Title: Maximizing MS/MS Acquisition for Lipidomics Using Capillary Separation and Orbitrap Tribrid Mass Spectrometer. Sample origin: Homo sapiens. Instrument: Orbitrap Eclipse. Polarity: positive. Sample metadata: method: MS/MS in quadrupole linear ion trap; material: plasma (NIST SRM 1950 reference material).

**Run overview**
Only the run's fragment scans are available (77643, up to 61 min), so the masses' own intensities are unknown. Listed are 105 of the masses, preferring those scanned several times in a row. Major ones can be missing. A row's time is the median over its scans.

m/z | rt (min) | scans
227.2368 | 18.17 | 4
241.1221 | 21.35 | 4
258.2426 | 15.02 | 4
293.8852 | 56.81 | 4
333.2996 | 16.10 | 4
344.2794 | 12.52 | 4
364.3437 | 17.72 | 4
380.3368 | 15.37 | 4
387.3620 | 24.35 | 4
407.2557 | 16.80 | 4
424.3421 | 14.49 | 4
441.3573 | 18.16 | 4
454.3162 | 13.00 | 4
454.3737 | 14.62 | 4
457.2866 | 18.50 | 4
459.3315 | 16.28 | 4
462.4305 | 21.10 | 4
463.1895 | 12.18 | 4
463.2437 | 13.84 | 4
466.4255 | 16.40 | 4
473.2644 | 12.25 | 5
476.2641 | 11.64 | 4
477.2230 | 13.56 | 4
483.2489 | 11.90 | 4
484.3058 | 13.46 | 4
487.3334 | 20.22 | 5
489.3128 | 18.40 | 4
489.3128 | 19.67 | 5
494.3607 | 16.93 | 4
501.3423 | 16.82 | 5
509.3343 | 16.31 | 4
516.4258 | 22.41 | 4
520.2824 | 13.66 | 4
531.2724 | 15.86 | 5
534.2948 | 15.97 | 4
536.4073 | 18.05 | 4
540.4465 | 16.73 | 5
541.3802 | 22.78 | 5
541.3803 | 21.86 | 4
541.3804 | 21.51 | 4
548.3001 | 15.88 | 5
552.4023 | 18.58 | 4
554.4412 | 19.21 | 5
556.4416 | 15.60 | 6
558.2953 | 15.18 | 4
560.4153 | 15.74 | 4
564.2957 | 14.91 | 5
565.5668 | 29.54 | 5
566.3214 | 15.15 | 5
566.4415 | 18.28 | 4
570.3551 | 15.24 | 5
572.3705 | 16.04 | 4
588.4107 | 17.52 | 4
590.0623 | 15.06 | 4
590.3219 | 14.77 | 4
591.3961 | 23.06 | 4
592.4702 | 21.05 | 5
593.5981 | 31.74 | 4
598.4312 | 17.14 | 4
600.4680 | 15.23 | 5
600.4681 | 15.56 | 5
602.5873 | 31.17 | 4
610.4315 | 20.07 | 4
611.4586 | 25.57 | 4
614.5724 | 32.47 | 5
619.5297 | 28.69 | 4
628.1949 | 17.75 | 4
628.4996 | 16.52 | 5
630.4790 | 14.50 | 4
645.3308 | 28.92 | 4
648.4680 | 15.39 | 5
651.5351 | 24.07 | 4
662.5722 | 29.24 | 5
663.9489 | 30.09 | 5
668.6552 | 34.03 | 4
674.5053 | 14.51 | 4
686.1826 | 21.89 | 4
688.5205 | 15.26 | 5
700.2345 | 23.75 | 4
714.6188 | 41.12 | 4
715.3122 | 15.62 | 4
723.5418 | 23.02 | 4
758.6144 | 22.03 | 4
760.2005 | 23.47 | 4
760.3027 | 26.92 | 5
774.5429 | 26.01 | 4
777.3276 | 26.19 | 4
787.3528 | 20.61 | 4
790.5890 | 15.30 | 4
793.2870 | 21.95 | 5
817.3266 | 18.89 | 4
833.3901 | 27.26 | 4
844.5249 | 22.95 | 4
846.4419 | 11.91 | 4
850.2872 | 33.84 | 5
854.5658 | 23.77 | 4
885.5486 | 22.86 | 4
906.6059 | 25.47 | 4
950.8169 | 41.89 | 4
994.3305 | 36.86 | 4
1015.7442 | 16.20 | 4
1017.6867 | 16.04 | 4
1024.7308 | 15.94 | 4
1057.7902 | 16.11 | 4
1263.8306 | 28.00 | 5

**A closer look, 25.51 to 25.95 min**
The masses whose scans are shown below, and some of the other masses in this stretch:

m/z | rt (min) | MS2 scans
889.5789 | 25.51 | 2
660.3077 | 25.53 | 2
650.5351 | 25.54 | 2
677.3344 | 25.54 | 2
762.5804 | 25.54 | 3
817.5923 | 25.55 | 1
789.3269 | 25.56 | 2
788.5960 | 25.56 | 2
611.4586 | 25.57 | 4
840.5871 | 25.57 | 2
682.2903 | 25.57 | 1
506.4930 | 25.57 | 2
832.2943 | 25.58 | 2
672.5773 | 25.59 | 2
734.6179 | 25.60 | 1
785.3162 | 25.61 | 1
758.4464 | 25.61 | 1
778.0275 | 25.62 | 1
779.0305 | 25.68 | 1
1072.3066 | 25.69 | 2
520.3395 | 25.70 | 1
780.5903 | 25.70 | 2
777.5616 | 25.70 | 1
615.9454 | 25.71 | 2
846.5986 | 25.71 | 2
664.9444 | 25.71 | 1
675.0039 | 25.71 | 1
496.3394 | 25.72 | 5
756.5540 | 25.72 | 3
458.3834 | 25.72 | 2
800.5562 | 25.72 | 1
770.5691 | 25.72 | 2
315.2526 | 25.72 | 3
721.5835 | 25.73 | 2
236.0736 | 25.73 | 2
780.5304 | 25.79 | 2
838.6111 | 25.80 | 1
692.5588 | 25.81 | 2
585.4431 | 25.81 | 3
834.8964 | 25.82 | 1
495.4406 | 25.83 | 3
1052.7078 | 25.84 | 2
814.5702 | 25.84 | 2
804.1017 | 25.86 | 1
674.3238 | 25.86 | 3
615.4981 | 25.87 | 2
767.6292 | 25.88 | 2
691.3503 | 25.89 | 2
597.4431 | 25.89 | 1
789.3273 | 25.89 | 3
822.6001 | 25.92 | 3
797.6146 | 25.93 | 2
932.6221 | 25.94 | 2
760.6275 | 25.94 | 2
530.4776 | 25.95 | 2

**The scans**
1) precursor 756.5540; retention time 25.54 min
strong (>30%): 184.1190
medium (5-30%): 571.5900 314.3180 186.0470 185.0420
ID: Best ion formula, uncertain: C42H79NO8P+. This scan alone may not settle the call. Some main peaks are unassigned, so the spectrum may be mixed.

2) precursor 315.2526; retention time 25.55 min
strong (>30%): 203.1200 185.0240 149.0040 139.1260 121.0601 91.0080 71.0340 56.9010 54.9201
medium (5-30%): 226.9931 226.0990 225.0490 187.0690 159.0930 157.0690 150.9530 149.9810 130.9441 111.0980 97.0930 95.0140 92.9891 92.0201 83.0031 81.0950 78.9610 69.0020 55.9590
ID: Best ion formula, uncertain: C18H35O4+. This scan alone may not settle the call. Some main peaks are unassigned, so the spectrum may be mixed.

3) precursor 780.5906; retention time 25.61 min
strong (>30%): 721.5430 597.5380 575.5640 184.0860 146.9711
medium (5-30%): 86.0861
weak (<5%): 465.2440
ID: Best ion formula, uncertain: C45H83NO7P+.
Peak assignments: 146.9711: C3H2NO4P+•; 597.5380: C44H69+

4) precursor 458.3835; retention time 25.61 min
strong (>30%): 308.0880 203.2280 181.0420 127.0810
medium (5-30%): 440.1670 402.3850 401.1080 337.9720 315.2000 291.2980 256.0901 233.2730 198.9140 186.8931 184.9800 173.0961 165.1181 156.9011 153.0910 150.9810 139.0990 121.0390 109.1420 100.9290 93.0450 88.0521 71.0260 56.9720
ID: Unassigned.

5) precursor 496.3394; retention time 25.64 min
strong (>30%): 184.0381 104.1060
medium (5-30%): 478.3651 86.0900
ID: Best ion formula, uncertain: C24H51NO7P+.

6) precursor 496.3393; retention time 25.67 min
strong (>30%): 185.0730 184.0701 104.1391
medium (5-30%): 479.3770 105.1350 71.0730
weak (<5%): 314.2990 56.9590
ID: Best ion formula, uncertain: C24H51NO7P+.

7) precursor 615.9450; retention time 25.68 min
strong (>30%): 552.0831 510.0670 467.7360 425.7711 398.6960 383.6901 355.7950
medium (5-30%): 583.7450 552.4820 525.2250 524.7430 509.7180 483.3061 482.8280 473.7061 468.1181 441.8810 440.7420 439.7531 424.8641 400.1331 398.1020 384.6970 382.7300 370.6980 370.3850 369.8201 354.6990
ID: Reads as inorganic or metal-containing ion.

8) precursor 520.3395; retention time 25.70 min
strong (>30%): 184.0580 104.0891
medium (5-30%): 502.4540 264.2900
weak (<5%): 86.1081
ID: Composition C26H51NO7P+; not identified further. This scan alone may not settle the call.

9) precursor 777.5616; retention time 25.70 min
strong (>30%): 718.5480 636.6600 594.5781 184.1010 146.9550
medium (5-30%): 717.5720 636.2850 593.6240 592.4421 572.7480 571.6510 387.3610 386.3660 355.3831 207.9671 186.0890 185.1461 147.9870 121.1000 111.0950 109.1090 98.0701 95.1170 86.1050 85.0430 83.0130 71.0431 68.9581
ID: Best ion formula, uncertain: C45H79NO7P+. What was isolated is the M+1 isotope of that ion.

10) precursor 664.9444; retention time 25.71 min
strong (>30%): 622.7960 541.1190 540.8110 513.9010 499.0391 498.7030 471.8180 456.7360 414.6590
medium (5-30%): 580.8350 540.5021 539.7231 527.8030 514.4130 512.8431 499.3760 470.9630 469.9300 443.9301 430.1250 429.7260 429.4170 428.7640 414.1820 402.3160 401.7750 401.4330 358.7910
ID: Reads as inorganic or metal-containing ion.

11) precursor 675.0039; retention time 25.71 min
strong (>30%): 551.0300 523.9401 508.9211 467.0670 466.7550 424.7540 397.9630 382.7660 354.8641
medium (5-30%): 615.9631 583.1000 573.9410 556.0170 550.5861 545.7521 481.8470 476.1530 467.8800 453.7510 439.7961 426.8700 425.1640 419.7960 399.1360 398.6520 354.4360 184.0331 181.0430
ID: Reads as inorganic or metal-containing ion.

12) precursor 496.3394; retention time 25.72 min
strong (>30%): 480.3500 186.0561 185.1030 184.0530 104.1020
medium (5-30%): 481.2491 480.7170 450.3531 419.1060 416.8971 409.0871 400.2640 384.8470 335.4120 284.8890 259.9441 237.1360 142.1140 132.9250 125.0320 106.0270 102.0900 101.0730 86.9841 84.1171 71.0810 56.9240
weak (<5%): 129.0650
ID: Best ion formula, uncertain: C24H51NO7P+.

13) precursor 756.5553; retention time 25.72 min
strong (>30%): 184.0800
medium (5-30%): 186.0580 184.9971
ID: Best ion formula, uncertain: C42H79NO8P+. This scan alone may not settle the call.

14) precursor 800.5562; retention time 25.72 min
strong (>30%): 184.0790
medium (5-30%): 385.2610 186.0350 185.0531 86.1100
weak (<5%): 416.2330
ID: Best ion formula, uncertain: C42H84KNO8P+. Another ion of the same compound would help confirm this.

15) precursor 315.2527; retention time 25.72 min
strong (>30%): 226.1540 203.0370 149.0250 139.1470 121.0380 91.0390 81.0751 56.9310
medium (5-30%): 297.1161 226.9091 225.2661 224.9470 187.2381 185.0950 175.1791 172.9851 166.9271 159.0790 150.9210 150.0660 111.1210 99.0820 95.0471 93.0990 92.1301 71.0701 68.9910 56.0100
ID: Best ion formula, uncertain: C18H35O4+. Some main peaks are unassigned, so the spectrum may be mixed.

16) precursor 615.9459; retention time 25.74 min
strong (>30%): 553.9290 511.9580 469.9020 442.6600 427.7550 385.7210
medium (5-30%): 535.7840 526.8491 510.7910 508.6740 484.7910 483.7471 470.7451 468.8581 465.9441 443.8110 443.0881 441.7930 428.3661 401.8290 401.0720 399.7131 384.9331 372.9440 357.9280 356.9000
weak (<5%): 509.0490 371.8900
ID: Reads as inorganic or metal-containing ion.

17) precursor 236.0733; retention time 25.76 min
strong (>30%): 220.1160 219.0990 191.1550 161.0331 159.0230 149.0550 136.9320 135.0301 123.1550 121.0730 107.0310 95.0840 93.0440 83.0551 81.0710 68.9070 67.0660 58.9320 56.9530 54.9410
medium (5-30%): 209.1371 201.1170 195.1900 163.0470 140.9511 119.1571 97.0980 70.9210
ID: Mass differences fit C5H7NO3 to 107.0310.

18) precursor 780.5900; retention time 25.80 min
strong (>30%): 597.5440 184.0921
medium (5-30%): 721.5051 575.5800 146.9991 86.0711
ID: Best ion formula, uncertain: C45H83NO7P+. This scan alone may not settle the call.

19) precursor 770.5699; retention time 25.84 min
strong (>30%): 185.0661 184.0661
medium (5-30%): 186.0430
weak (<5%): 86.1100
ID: Best ion formula, uncertain: C43H81NO8P+.

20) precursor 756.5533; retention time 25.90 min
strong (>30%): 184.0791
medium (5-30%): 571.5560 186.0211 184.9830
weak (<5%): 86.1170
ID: Composition C42H79NO8P+; not identified further. This scan alone may not settle the call. Some main peaks are unassigned, so the spectrum may be mixed.

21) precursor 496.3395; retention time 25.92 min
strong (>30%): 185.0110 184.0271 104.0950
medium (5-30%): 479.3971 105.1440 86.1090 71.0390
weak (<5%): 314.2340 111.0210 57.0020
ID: Best ion formula, uncertain: C24H51NO7P+.

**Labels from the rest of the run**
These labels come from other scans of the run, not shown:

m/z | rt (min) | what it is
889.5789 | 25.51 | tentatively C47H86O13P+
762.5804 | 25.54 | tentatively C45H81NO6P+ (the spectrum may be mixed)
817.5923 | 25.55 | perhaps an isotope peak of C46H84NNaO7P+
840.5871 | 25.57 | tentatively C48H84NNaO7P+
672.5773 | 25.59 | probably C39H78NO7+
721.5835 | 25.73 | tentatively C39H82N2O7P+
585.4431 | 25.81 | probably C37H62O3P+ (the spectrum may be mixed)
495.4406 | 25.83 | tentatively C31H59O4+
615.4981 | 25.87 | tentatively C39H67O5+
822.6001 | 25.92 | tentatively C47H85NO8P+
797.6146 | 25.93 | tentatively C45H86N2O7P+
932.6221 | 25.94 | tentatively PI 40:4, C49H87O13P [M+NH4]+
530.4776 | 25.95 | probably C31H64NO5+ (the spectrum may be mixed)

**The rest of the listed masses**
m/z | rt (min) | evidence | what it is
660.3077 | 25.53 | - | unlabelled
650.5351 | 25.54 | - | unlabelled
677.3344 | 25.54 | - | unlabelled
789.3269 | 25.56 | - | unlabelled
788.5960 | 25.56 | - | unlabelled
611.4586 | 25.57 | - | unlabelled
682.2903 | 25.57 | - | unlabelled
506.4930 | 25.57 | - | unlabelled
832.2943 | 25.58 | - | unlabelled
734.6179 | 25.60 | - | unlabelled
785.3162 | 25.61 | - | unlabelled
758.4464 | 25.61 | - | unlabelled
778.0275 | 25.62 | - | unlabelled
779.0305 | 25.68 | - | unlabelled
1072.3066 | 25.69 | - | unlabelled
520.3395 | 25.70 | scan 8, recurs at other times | probably C26H51NO7P+ (perhaps background, or a peak's tail)
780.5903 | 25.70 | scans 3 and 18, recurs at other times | tentatively C45H83NO7P+ (perhaps background, or a peak's tail)
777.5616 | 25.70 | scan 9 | perhaps an isotope peak of C45H79NO7P+
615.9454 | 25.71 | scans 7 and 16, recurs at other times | probably an inorganic or metal-containing ion (perhaps background, or a peak's tail)
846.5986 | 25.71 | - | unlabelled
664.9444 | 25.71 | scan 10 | probably an inorganic or metal-containing ion
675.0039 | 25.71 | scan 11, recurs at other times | probably an inorganic or metal-containing ion (perhaps background, or a peak's tail)
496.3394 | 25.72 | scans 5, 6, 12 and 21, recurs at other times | tentatively C24H51NO7P+ (perhaps background, or a peak's tail)
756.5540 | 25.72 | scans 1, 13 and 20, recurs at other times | tentatively C42H79NO8P+ (the spectrum may be mixed) (perhaps background, or a peak's tail)
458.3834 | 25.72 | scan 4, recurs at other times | unlabelled (perhaps background, or a peak's tail)
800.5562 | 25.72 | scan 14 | tentatively C42H84KNO8P+
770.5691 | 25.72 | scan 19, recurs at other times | tentatively C43H81NO8P+ (perhaps background, or a peak's tail)
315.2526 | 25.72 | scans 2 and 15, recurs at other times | tentatively C18H35O4+ (the spectrum may be mixed) (perhaps background, or a peak's tail)
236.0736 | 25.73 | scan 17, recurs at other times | unlabelled (perhaps background, or a peak's tail)
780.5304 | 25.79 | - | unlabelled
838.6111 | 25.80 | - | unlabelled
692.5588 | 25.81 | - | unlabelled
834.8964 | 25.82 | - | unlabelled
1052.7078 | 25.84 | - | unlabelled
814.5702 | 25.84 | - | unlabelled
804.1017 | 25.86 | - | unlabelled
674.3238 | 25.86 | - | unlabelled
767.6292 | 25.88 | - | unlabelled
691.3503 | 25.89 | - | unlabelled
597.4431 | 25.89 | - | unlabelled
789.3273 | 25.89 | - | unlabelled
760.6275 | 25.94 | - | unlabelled